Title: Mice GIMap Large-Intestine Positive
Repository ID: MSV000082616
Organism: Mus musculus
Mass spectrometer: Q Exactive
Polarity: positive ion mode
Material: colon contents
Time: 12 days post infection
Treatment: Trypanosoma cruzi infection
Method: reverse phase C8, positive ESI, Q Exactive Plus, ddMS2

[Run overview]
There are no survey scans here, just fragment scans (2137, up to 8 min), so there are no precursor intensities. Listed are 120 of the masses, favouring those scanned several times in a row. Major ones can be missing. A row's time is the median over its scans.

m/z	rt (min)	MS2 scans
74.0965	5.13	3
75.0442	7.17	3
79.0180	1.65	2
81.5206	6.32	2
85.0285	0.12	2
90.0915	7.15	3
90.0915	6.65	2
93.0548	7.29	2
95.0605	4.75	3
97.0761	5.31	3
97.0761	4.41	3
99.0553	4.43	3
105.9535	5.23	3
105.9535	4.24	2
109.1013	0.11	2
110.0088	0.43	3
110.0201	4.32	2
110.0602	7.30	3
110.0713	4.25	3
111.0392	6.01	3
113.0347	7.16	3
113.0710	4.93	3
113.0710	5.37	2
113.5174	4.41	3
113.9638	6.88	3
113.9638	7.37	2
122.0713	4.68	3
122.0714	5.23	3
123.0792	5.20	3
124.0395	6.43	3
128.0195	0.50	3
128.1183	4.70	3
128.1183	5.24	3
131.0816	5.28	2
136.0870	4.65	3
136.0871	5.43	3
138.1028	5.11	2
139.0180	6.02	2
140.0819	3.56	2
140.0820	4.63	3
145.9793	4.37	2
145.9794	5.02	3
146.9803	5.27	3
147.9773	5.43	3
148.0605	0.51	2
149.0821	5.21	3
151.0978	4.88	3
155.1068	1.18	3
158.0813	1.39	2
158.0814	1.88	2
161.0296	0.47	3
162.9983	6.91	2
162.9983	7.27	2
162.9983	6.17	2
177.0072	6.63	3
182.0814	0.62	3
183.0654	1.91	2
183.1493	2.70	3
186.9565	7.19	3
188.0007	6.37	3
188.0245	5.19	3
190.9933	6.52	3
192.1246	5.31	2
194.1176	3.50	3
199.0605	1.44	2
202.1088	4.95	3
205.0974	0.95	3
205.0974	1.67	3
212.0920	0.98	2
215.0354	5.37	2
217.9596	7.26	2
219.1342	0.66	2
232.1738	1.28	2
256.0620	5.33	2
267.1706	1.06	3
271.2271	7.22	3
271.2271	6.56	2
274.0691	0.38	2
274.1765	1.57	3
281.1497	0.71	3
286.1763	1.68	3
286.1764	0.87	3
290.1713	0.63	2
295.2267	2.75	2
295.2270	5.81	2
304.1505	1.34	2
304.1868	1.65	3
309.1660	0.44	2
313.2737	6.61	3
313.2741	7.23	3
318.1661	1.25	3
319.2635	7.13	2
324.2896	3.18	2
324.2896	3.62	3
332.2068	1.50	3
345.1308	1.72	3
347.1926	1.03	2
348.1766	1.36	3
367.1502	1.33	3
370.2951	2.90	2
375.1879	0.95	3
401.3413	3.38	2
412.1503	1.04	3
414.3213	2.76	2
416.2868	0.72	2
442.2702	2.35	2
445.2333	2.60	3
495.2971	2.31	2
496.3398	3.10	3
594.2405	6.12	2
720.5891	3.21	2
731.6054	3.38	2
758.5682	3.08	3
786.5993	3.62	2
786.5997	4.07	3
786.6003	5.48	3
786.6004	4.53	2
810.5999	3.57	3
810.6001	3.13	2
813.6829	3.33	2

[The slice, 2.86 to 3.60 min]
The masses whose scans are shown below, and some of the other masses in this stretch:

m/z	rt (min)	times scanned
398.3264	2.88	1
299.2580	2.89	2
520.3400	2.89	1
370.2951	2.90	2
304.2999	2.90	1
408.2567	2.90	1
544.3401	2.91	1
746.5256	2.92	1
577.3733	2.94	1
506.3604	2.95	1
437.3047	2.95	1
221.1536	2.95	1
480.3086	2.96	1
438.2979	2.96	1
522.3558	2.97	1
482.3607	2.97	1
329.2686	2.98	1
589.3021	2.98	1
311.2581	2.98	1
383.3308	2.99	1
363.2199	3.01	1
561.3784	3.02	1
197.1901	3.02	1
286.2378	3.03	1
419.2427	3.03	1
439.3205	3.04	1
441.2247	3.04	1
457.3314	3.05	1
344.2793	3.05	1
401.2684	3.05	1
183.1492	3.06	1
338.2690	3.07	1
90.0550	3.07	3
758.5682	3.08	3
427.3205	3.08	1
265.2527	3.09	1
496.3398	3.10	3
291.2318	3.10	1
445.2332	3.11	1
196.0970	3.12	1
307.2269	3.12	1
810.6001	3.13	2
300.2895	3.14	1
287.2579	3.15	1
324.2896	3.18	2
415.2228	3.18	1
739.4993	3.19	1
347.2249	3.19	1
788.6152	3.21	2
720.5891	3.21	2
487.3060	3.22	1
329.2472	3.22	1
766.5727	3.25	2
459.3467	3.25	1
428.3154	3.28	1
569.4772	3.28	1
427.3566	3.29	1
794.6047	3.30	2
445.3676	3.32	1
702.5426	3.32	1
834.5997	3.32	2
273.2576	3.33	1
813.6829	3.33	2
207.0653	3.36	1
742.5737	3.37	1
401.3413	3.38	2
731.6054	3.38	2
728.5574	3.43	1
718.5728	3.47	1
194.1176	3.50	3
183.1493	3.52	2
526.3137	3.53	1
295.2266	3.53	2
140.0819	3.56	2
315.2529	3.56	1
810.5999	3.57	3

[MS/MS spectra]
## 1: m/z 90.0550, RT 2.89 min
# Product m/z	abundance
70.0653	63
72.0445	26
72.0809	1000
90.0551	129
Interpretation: Composition C3H8NO2+; not identified further. May be an in-source fragment. Some main peaks are unassigned, so the spectrum may be mixed.

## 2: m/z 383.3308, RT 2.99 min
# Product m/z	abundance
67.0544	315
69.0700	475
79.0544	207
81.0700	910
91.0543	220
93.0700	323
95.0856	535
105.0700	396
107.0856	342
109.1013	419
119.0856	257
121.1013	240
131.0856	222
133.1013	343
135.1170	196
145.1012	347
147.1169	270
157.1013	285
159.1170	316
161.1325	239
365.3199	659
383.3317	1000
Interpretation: Composition C27H43O+; not identified further. Class: Steroids and steroid derivatives.
Assigned peaks: 383.3317 C27H43O+ (precursor); 365.3199 C27H41+ (loss of H2O); 161.1325 C12H17+; 159.1170 C12H15+; 157.1013 C12H13+; 147.1169 C11H15+; 145.1012 C11H13+; 135.1170 C10H15+; 133.1013 C10H13+; 131.0856 C10H11+; 121.1013 C9H13+; 119.0856 C9H11+; 109.1013 C8H13+; 107.0856 C8H11+; 105.0700 C8H9+; 95.0856 C7H11+; 93.0700 C7H9+; 91.0543 C7H7+; 81.0700 C6H9+; 79.0544 C6H7+; 69.0700 C5H9+; 67.0544 C5H7+

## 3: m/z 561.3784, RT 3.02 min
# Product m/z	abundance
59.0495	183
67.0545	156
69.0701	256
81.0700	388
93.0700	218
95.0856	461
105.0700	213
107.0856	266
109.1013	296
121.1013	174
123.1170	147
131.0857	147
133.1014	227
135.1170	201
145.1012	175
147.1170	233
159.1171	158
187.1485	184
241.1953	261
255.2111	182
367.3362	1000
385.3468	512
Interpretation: Composition C33H53O7+; not identified further.
Candidates for C33H52O7 [M+H]+, with the chance of each: Vitamin D3 glucosiduronate, C=C1CCC(OC2OC(C(=O)O)C(O)C(O)C2O)CC1=CC=C1CCCC2(C)C1CCC2C(C)CCCC(C)C (39%); other (61%)
Assigned peaks: 385.3468 C27H45O+; 367.3362 C27H43+; 255.2111 C19H27+; 241.1953 C18H25+; 187.1485 C14H19+; 159.1171 C12H15+; 147.1170 C11H15+; 145.1012 C11H13+; 135.1170 C10H15+; 133.1014 C10H13+; 131.0857 C10H11+; 123.1170 C9H15+; 121.1013 C9H13+; 109.1013 C8H13+; 107.0856 C8H11+; 105.0700 C8H9+; 95.0856 C7H11+; 93.0700 C7H9+; 81.0700 C6H9+; 69.0701 C5H9+; 67.0545 C5H7+; 59.0495 C3H7O+

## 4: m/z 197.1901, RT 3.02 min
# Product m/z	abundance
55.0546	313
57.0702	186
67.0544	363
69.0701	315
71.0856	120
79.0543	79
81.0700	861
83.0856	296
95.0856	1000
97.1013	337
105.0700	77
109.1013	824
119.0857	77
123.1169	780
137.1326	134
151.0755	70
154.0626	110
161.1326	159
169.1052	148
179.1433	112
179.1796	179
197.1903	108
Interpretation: C13H25O+; most likely C13H24O as [M+H]+. No structure assigned.
Candidates for C13H24O [M+H]+, with the chance of each: 4-(2,6,6-Trimethyl-1-cyclohexenyl)-2-butanol, CC1=C(CCC(C)O)C(C)(C)CCC1 (9%); 2,6-dimethyl-2-(4-methylpent-4-enyl)oxane, C=C(C)CCCC1(C)CCCC(C)O1 (6%); other (85%)
Assigned peaks: 197.1903 C13H25O+ (precursor); 179.1796 C13H23+ (loss of H2O); 137.1326 C10H17+ (loss of C3H8O); 123.1169 C9H15+ (loss of C4H10O); 109.1013 C8H13+ (loss of C5H12O); 97.1013 C7H13+; 95.0856 C7H11+; 83.0856 C6H11+; 81.0700 C6H9+; 79.0543 C6H7+; 71.0856 C5H11+; 69.0701 C5H9+; 67.0544 C5H7+; 57.0702 C4H9+; 55.0546 C4H7+

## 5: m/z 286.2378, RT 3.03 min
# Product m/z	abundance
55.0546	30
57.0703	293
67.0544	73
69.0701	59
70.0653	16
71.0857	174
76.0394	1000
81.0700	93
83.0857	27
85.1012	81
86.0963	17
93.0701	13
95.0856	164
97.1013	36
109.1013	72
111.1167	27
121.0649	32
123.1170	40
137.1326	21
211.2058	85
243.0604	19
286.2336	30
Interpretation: Gly-C14:0, C16H31NO3, [M+H]+, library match (level 2). SMILES CCCCCCCCCCCCCC(=O)NCC(=O)O Branching and double-bond position are not determined by this spectrum.
Assigned peaks: 137.1326 C10H17+; 123.1170 C9H15+; 111.1167 C8H15+; 109.1013 C8H13+; 97.1013 C7H13+; 95.0856 C7H11+; 93.0701 C7H9+; 85.1012 C6H13+; 83.0857 C6H11+; 81.0700 C6H9+; 76.0394 C2H6NO2+; 71.0857 C5H11+; 69.0701 C5H9+; 67.0544 C5H7+; 57.0703 C4H9+; 55.0546 C4H7+

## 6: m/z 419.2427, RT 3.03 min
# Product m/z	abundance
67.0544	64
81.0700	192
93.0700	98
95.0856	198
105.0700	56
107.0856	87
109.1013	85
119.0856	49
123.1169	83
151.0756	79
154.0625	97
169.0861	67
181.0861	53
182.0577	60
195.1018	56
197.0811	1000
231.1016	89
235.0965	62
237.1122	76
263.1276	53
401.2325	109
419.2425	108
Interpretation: Composition C24H35O6+; not identified further.
Assigned peaks: 419.2425 C24H35O6+ (precursor); 401.2325 C24H33O5+ (loss of H2O); 263.1276 C15H19O4+; 237.1122 C13H17O4+; 235.0965 C13H15O4+; 231.1016 C14H15O3+; 197.0811 C10H13O4+; 195.1018 C11H15O3+; 181.0861 C10H13O3+; 169.0861 C9H13O3+; 151.0756 C9H11O2+; 123.1169 C9H15+; 119.0856 C9H11+; 109.1013 C8H13+; 107.0856 C8H11+; 105.0700 C8H9+; 95.0856 C7H11+; 93.0700 C7H9+; 81.0700 C6H9+; 67.0544 C5H7+

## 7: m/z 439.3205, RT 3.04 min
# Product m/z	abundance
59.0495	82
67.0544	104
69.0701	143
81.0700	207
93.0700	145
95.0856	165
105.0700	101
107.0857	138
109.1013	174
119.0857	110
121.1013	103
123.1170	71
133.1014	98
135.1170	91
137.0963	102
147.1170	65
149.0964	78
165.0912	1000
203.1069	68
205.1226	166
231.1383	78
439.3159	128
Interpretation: Composition C29H43O3+; not identified further. Class: Prenol lipids.
Assigned peaks: 439.3159 C29H43O3+ (precursor); 231.1383 C15H19O2+; 205.1226 C13H17O2+; 203.1069 C13H15O2+; 165.0912 C10H13O2+; 149.0964 C10H13O+; 147.1170 C11H15+; 137.0963 C9H13O+; 135.1170 C10H15+; 133.1014 C10H13+; 123.1170 C9H15+; 121.1013 C9H13+; 119.0857 C9H11+; 109.1013 C8H13+; 107.0857 C8H11+; 105.0700 C8H9+; 95.0856 C7H11+; 93.0700 C7H9+; 81.0700 C6H9+; 69.0701 C5H9+; 67.0544 C5H7+; 59.0495 C3H7O+

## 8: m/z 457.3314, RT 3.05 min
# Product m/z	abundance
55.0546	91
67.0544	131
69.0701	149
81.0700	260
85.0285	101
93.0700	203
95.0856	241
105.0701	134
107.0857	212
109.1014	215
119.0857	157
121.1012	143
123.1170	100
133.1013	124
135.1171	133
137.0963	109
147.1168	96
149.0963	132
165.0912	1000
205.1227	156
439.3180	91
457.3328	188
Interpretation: Composition C29H45O4+; not identified further. Class: Prenol lipids.
Assigned peaks: 457.3328 C29H45O4+ (precursor); 205.1227 C13H17O2+; 165.0912 C10H13O2+; 149.0963 C10H13O+; 147.1168 C11H15+; 137.0963 C9H13O+; 135.1171 C10H15+; 133.1013 C10H13+; 123.1170 C9H15+; 121.1012 C9H13+; 119.0857 C9H11+; 109.1014 C8H13+; 107.0857 C8H11+; 105.0701 C8H9+; 95.0856 C7H11+; 93.0700 C7H9+; 85.0285 C4H5O2+; 81.0700 C6H9+; 69.0701 C5H9+; 67.0544 C5H7+; 55.0546 C4H7+

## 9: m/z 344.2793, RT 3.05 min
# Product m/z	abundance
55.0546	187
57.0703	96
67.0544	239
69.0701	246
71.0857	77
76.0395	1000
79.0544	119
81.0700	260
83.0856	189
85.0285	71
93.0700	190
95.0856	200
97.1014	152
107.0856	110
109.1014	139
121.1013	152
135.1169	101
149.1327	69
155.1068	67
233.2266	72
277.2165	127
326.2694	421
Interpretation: Composition C19H38NO4+; not identified further.
Assigned peaks: 326.2694 C19H36NO3+ (loss of H2O); 277.2165 C18H29O2+; 233.2266 C17H29+; 155.1068 C9H15O2+; 149.1327 C11H17+; 135.1169 C10H15+; 121.1013 C9H13+; 109.1014 C8H13+; 107.0856 C8H11+; 97.1014 C7H13+; 95.0856 C7H11+; 93.0700 C7H9+; 85.0285 C4H5O2+; 83.0856 C6H11+; 81.0700 C6H9+; 79.0544 C6H7+; 76.0395 C2H6NO2+; 71.0857 C5H11+; 69.0701 C5H9+; 67.0544 C5H7+; 57.0703 C4H9+; 55.0546 C4H7+

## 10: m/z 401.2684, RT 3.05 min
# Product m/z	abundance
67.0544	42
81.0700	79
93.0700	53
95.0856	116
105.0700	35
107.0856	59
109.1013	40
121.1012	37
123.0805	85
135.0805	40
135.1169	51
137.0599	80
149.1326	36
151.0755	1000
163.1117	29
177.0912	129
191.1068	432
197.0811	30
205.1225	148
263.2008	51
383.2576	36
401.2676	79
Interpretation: Composition C25H37O4+; not identified further.
Assigned peaks: 401.2676 C25H37O4+ (precursor); 263.2008 C17H27O2+; 205.1225 C13H17O2+; 191.1068 C12H15O2+; 177.0912 C11H13O2+; 151.0755 C9H11O2+; 137.0599 C8H9O2+; 135.1169 C10H15+; 135.0805 C9H11O+; 123.0805 C8H11O+; 107.0856 C8H11+; 95.0856 C7H11+; 93.0700 C7H9+; 81.0700 C6H9+; 67.0544 C5H7+

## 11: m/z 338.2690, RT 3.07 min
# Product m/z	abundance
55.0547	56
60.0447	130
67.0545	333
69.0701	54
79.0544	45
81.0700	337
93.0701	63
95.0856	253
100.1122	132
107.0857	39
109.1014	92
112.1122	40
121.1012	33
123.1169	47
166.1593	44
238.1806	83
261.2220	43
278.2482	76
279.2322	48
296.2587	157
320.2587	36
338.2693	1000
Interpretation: Composition C20H36NO3+; not identified further.
Assigned peaks: 338.2693 C20H36NO3+ (precursor); 320.2587 C20H34NO2+ (loss of H2O); 296.2587 C18H34NO2+ (loss of C2H2O); 279.2322 C18H31O2+ (loss of C2H5NO); 278.2482 C18H32NO+ (loss of C2H4O2); 261.2220 C18H29O+ (loss of C2H7NO2); 238.1806 C14H24NO2+; 166.1593 C11H20N+; 123.1169 C9H15+; 121.1012 C9H13+; 112.1122 C7H14N+; 109.1014 C8H13+; 107.0857 C8H11+; 100.1122 C6H14N+; 95.0856 C7H11+; 93.0701 C7H9+; 81.0700 C6H9+; 79.0544 C6H7+; 69.0701 C5H9+; 67.0545 C5H7+; 60.0447 C2H6NO+; 55.0547 C4H7+

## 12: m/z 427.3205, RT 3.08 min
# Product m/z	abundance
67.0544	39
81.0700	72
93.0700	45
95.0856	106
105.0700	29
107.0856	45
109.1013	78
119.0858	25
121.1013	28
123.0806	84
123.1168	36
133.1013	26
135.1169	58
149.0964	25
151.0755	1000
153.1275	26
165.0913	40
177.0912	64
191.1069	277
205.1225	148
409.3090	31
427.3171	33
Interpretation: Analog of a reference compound (CC(C)=CCCC(C)=CCCC(C)=CCC=C(C)CCc1cc(O)cc(O)c1O); mass difference +28.0313, +C2H4. Likely C28H42O3, observed as [M+H]+. The formula is firmer than the structure.
Assigned peaks: 427.3171 C28H43O3+ (precursor); 409.3090 C28H41O2+ (loss of H2O); 205.1225 C13H17O2+; 191.1069 C12H15O2+; 177.0912 C11H13O2+; 165.0913 C10H13O2+; 153.1275 C10H17O+; 151.0755 C9H11O2+; 135.1169 C10H15+; 133.1013 C10H13+; 123.1168 C9H15+; 121.1013 C9H13+; 119.0858 C9H11+; 109.1013 C8H13+; 107.0856 C8H11+; 105.0700 C8H9+; 95.0856 C7H11+; 93.0700 C7H9+; 81.0700 C6H9+

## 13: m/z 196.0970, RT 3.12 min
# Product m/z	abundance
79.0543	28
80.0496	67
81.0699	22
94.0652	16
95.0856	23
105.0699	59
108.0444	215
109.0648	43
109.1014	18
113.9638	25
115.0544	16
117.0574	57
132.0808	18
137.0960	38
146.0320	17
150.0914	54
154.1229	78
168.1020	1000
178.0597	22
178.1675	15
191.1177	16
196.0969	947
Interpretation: C10H14NO3+; most likely C10H13NO3 as [M+H]+. No structure assigned.
Assigned peaks: 196.0969 C10H14NO3+ (precursor); 168.1020 C9H14NO2+ (loss of CO); 150.0914 C9H12NO+ (loss of CH2O2); 109.0648 C7H9O+ (loss of C3H5NO2); 108.0444 C6H6NO+ (loss of C4H8O2); 105.0699 C8H9+ (loss of C2H5NO3); 80.0496 C5H6N+

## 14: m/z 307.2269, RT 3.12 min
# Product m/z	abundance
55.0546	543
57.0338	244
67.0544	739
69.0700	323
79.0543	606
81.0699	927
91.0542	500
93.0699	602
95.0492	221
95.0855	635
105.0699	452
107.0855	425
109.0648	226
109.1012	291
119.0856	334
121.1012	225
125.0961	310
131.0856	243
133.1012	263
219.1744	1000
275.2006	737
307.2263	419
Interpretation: Composition C19H31O3+; not identified further.
Candidates for C19H30O3 [M+H]+, with the chance of each: CCC=CCC1C(=O)C=CC1CCCCCCCC(=O)OC (10%); other (90%)
Assigned peaks: 307.2263 C19H31O3+ (precursor); 275.2006 C18H27O2+ (loss of CH4O); 219.1744 C15H23O+ (loss of C4H8O2); 133.1012 C10H13+; 131.0856 C10H11+; 125.0961 C8H13O+; 121.1012 C9H13+; 119.0856 C9H11+; 109.1012 C8H13+; 109.0648 C7H9O+; 107.0855 C8H11+; 105.0699 C8H9+; 95.0855 C7H11+; 95.0492 C6H7O+; 93.0699 C7H9+; 91.0542 C7H7+; 81.0699 C6H9+; 79.0543 C6H7+; 69.0700 C5H9+; 67.0544 C5H7+; 57.0338 C3H5O+; 55.0546 C4H7+

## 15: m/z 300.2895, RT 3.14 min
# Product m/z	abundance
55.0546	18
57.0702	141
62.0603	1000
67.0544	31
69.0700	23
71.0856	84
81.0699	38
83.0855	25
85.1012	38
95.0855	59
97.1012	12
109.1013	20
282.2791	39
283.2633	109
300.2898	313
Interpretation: Putatively Palmitoylethanolamide (C18H37NO2, [M+H]+): C(CCCCCCCCCCCCC)CC(=O)NCCO Shorthand NAE 16:0. Branching and double-bond position are not determined by this spectrum.
Assigned peaks: 300.2898 C18H38NO2+ (precursor); 283.2633 C18H35O2+ (loss of NH3); 282.2791 C18H36NO+ (loss of H2O); 109.1013 C8H13+; 97.1012 C7H13+; 95.0855 C7H11+; 85.1012 C6H13+; 83.0855 C6H11+; 81.0699 C6H9+; 71.0856 C5H11+; 69.0700 C5H9+; 67.0544 C5H7+; 62.0603 C2H8NO+; 57.0702 C4H9+; 55.0546 C4H7+

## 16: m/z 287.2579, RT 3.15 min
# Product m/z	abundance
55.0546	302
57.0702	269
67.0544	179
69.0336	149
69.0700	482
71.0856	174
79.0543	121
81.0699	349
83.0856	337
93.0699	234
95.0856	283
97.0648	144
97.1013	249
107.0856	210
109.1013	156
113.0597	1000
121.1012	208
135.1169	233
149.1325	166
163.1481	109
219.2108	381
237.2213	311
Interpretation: C17H35O3+; most likely C17H34O3 as [M+H]+. No structure assigned.
Candidates for C17H34O3 [M+H]+, with the chance of each: methyl 9-hydroxyhexadecanoate, CCCCCCCC(O)CCCCCCCC(=O)OC (6%); Methyl 16-hydroxyhexadecanoate, COC(=O)CCCCCCCCCCCCCCCO (5%); other (89%)
Assigned peaks: 237.2213 C16H29O+; 219.2108 C16H27+; 149.1325 C11H17+; 135.1169 C10H15+; 121.1012 C9H13+; 113.0597 C6H9O2+; 109.1013 C8H13+; 107.0856 C8H11+; 97.1013 C7H13+; 97.0648 C6H9O+; 95.0856 C7H11+; 93.0699 C7H9+; 83.0856 C6H11+; 81.0699 C6H9+; 79.0543 C6H7+; 71.0856 C5H11+; 69.0700 C5H9+; 69.0336 C4H5O+; 67.0544 C5H7+; 57.0702 C4H9+; 55.0546 C4H7+

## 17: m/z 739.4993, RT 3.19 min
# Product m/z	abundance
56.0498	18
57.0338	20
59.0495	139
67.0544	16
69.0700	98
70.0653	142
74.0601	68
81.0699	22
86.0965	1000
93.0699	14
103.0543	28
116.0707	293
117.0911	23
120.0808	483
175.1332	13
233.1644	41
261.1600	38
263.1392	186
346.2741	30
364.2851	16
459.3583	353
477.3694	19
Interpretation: C42H67N4O7+; most likely C42H66N4O7 as [M+H]+. No structure assigned. Class: Carboxylic acids and derivatives.
Candidates for C42H66N4O7 [M+H]+, with the chance of each: CCCCCC=CCC=CCCCCCCCC(=O)NC(C(=O)NC(C(=O)NC(Cc1ccccc1)C(=O)N1CCCC1C(=O)O)C(C)CC)C(C)O (in silico) (18%); other (82%)
Assigned peaks: 459.3583 C28H47N2O3+; 263.1392 C14H19N2O3+; 233.1644 C14H21N2O+; 120.0808 C8H10N+; 116.0707 C5H10NO2+; 86.0965 C5H12N+; 74.0601 C3H8NO+; 70.0653 C4H8N+; 69.0700 C5H9+; 59.0495 C3H7O+

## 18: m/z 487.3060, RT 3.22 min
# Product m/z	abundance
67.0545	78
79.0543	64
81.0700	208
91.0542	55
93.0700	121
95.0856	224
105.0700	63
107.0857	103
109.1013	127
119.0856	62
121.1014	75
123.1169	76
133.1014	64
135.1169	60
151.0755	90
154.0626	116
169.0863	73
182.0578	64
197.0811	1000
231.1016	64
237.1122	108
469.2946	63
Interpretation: Composition C29H43O6+; not identified further. Class: Prenol lipids.
Assigned peaks: 469.2946 C29H41O5+ (loss of H2O); 237.1122 C13H17O4+; 231.1016 C14H15O3+; 197.0811 C10H13O4+; 169.0863 C9H13O3+; 154.0626 C8H10O3+•; 151.0755 C9H11O2+; 135.1169 C10H15+; 133.1014 C10H13+; 123.1169 C9H15+; 121.1014 C9H13+; 119.0856 C9H11+; 109.1013 C8H13+; 107.0857 C8H11+; 105.0700 C8H9+; 95.0856 C7H11+; 93.0700 C7H9+; 91.0542 C7H7+; 81.0700 C6H9+; 79.0543 C6H7+; 67.0545 C5H7+

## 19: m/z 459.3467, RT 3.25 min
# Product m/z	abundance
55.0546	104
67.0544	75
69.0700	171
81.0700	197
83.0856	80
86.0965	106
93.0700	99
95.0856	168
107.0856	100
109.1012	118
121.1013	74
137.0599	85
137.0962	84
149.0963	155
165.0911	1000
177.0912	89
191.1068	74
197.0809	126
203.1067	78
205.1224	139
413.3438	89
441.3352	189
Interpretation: The ion is best explained as C29H47O4+.
Assigned peaks: 441.3352 C29H45O3+ (loss of H2O); 205.1224 C13H17O2+; 203.1067 C13H15O2+; 197.0809 C10H13O4+; 191.1068 C12H15O2+; 177.0912 C11H13O2+; 165.0911 C10H13O2+; 149.0963 C10H13O+; 137.0962 C9H13O+; 137.0599 C8H9O2+; 121.1013 C9H13+; 109.1012 C8H13+; 107.0856 C8H11+; 95.0856 C7H11+; 93.0700 C7H9+; 83.0856 C6H11+; 81.0700 C6H9+; 69.0700 C5H9+; 67.0544 C5H7+; 55.0546 C4H7+

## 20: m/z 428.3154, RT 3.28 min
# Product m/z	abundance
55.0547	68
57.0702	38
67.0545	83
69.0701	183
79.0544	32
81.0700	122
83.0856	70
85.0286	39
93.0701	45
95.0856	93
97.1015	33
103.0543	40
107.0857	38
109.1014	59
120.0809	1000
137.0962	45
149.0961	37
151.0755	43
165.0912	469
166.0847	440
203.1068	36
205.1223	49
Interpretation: FA 18:2 amide of phenylalanine, C27H41NO3, [M+H]+ (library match).
Assigned peaks: 205.1223 C13H17O2+; 203.1068 C13H15O2+; 165.0912 C10H13O2+; 151.0755 C9H11O2+; 149.0961 C10H13O+; 137.0962 C9H13O+; 120.0809 C8H10N+; 109.1014 C8H13+; 107.0857 C8H11+; 103.0543 C8H7+; 97.1015 C7H13+; 95.0856 C7H11+; 93.0701 C7H9+; 85.0286 C4H5O2+; 83.0856 C6H11+; 81.0700 C6H9+; 79.0544 C6H7+; 69.0701 C5H9+; 67.0545 C5H7+; 57.0702 C4H9+; 55.0547 C4H7+

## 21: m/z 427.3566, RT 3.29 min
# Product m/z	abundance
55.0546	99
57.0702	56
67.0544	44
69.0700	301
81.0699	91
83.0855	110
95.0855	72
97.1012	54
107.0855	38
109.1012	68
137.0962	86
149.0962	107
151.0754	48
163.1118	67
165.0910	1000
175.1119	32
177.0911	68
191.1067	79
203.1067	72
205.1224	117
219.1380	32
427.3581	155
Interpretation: Composition C29H47O2+; not identified further.
Assigned peaks: 427.3581 C29H47O2+ (precursor); 205.1224 C13H17O2+; 203.1067 C13H15O2+; 191.1067 C12H15O2+; 177.0911 C11H13O2+; 165.0910 C10H13O2+; 163.1118 C11H15O+; 151.0754 C9H11O2+; 149.0962 C10H13O+; 137.0962 C9H13O+; 109.1012 C8H13+; 97.1012 C7H13+; 95.0855 C7H11+; 83.0855 C6H11+; 81.0699 C6H9+; 69.0700 C5H9+; 67.0544 C5H7+; 57.0702 C4H9+; 55.0546 C4H7+

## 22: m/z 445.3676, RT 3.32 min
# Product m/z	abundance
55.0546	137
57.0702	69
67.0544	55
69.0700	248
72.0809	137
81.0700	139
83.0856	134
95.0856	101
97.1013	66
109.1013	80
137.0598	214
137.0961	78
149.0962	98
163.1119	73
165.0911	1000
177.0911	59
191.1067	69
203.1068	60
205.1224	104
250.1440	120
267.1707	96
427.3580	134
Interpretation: Composition C29H49O3+; not identified further.
Assigned peaks: 427.3580 C29H47O2+ (loss of H2O); 205.1224 C13H17O2+; 203.1068 C13H15O2+; 191.1067 C12H15O2+; 177.0911 C11H13O2+; 165.0911 C10H13O2+; 163.1119 C11H15O+; 149.0962 C10H13O+; 137.0961 C9H13O+; 137.0598 C8H9O2+; 109.1013 C8H13+; 97.1013 C7H13+; 95.0856 C7H11+; 83.0856 C6H11+; 81.0700 C6H9+; 69.0700 C5H9+; 67.0544 C5H7+; 57.0702 C4H9+; 55.0546 C4H7+

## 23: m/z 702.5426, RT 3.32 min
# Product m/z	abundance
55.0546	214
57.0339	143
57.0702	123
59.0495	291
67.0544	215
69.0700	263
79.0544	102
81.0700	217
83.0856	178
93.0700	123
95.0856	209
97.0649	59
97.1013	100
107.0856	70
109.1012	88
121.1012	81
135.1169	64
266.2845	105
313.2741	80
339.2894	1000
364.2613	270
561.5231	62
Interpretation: [M+H]+ of PE O-34:2, C39H76NO7P.
Assigned peaks: 561.5231 C37H69O3+; 364.2613 C18H39NO4P+; 339.2894 C21H39O3+; 313.2741 C19H37O3+; 266.2845 C18H36N+; 135.1169 C10H15+; 121.1012 C9H13+; 109.1012 C8H13+; 107.0856 C8H11+; 97.1013 C7H13+; 97.0649 C6H9O+; 95.0856 C7H11+; 93.0700 C7H9+; 83.0856 C6H11+; 81.0700 C6H9+; 79.0544 C6H7+; 69.0700 C5H9+; 67.0544 C5H7+; 59.0495 C3H7O+; 57.0702 C4H9+; 57.0339 C3H5O+; 55.0546 C4H7+

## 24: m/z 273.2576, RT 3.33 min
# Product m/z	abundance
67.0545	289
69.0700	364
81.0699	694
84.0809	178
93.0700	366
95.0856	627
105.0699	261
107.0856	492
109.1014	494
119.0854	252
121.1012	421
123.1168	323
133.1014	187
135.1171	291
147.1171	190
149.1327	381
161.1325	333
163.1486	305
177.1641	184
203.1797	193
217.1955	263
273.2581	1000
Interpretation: Precursor ion composition C20H33+; no structure assigned.
Assigned peaks: 273.2581 C20H33+ (precursor); 217.1955 C16H25+ (loss of C4H8); 203.1797 C15H23+ (loss of C5H10); 177.1641 C13H21+ (loss of C7H12); 163.1486 C12H19+; 161.1325 C12H17+; 149.1327 C11H17+; 147.1171 C11H15+; 135.1171 C10H15+; 133.1014 C10H13+; 123.1168 C9H15+; 121.1012 C9H13+; 119.0854 C9H11+; 109.1014 C8H13+; 107.0856 C8H11+; 105.0699 C8H9+; 95.0856 C7H11+; 93.0700 C7H9+; 81.0699 C6H9+; 69.0700 C5H9+; 67.0545 C5H7+

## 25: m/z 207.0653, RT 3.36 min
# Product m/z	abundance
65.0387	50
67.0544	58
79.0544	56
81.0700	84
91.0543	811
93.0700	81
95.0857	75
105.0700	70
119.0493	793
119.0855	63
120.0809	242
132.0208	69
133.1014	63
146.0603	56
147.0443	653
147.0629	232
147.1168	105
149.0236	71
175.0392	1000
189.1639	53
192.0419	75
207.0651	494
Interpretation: The ion is best explained as C11H11O4+.
Assigned peaks: 207.0651 C11H11O4+ (precursor); 175.0392 C10H7O3+ (loss of CH4O); 149.0236 C8H5O3+ (loss of C3H6O); 147.0443 C9H7O2+ (loss of C2H4O2); 119.0855 C9H11+ (loss of C2O4); 119.0493 C8H7O+ (loss of C3H4O3); 105.0700 C8H9+; 93.0700 C7H9+; 91.0543 C7H7+; 79.0544 C6H7+; 67.0544 C5H7+; 65.0387 C5H5+

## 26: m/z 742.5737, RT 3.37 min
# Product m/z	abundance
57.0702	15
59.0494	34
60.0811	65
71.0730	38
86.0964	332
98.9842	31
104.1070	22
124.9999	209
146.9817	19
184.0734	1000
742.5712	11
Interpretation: Composition C40H82NNaO7P+; not identified further. This ion alone may not settle the call.
Assigned peaks: 742.5712 C40H82NNaO7P+ (precursor); 86.0964 C5H12N+; 60.0811 C3H10N+

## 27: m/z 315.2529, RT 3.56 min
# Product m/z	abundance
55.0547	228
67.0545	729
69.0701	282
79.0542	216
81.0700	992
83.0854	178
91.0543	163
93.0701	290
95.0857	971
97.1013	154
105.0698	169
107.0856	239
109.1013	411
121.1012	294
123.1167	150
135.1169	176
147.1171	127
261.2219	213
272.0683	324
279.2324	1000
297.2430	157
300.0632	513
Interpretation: C18H35O4+; most likely C18H34O4 as [M+H]+. No structure assigned.
Assigned peaks: 297.2430 C18H33O3+ (loss of H2O); 279.2324 C18H31O2+ (loss of 2 H2O); 261.2219 C18H29O+ (loss of 3 H2O); 147.1171 C11H15+; 135.1169 C10H15+; 123.1167 C9H15+; 121.1012 C9H13+; 109.1013 C8H13+; 107.0856 C8H11+; 105.0698 C8H9+; 97.1013 C7H13+; 95.0857 C7H11+; 93.0701 C7H9+; 91.0543 C7H7+; 83.0854 C6H11+; 81.0700 C6H9+; 79.0542 C6H7+; 69.0701 C5H9+; 67.0545 C5H7+; 55.0547 C4H7+

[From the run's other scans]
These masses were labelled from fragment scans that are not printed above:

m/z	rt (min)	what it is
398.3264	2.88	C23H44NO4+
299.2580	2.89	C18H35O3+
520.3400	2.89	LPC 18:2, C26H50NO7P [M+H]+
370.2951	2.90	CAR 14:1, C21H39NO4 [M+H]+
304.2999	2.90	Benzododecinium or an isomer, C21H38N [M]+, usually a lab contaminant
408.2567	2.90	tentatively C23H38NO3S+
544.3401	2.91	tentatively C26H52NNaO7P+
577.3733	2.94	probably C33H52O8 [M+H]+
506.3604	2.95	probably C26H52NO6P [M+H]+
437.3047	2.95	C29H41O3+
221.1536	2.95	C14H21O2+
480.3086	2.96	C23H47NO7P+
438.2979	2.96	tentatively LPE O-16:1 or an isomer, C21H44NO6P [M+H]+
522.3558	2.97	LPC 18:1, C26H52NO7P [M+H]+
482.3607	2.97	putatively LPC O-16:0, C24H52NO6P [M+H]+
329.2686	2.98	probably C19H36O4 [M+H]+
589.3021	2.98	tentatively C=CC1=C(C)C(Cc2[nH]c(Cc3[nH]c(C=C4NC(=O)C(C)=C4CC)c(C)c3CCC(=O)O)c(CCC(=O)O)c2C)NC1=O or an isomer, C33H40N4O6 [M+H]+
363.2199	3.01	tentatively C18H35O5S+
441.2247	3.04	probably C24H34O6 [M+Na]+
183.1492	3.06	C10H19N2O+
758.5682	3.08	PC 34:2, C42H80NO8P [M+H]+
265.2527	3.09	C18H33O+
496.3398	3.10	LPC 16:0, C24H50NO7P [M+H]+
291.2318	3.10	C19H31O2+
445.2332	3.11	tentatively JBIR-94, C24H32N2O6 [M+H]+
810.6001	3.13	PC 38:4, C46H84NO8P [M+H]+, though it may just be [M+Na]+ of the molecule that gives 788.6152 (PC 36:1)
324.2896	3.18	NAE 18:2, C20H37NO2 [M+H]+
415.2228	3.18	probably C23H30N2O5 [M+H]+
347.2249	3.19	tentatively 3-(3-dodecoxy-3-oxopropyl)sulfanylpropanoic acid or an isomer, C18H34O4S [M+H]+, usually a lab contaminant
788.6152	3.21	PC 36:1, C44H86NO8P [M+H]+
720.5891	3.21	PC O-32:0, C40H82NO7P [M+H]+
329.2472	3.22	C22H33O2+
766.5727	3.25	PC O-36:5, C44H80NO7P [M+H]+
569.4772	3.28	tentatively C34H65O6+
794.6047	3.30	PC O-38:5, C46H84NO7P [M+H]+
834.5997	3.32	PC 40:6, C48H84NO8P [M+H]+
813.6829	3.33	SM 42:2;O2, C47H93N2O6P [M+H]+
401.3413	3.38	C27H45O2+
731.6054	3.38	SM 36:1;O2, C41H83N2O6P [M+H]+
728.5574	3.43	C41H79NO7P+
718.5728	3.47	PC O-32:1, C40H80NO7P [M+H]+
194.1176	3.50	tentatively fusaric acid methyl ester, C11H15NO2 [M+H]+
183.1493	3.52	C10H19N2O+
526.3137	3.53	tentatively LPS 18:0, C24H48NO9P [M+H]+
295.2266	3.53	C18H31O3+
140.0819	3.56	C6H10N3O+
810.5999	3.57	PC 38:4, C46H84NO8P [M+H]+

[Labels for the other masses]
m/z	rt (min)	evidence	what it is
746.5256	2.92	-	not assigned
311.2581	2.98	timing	probably [M+H-H2O]+ of the molecule that gives 329.2686 (C19H36O4)
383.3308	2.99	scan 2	C27H43O+
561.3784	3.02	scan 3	C33H53O7+
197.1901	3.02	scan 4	probably C13H24O [M+H]+
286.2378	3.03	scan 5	putatively Gly-C14:0 or an isomer, C16H31NO3 [M+H]+
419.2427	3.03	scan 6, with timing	probably [M+H]+ of the molecule that gives 441.2247 (C24H34O6)
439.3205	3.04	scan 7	C29H43O3+
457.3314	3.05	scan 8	C29H45O4+
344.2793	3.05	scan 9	C19H38NO4+
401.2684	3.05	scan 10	C25H37O4+
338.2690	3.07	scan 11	C20H36NO3+
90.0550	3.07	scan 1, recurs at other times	probably C3H8NO2+ (the spectrum may be mixed) (perhaps background, or a peak's tail)
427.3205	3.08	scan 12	probably C28H42O3 [M+H]+
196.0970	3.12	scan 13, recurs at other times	probably C10H13NO3 [M+H]+ (perhaps background, or a peak's tail)
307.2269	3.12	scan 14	C19H31O3+
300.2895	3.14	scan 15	putatively Palmitoylethanolamide or an isomer, C18H37NO2 [M+H]+
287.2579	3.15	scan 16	probably C17H34O3 [M+H]+
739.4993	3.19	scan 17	probably C42H66N4O7 [M+H]+
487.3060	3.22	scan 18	C29H43O6+
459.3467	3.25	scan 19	C29H47O4+
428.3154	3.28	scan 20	putatively FA 18:2 amide of phenylalanine, C27H41NO3 [M+H]+
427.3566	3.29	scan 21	C29H47O2+
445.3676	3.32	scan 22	C29H49O3+
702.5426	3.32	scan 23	PE O-34:2, C39H76NO7P [M+H]+
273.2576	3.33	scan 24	C20H33+
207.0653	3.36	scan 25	C11H11O4+
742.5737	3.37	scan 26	probably C40H82NNaO7P+
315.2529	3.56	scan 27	probably C18H34O4 [M+H]+

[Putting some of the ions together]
- At 2.98 min, 2 masses probably come from one molecule, C19H36O4: 329.2686 [M+H]+ and 311.2581 [M+H-H2O]+.
- At 3.04 min, 2 masses probably come from one molecule, C24H34O6: 441.2247 [M+Na]+ and 419.2427 [M+H]+.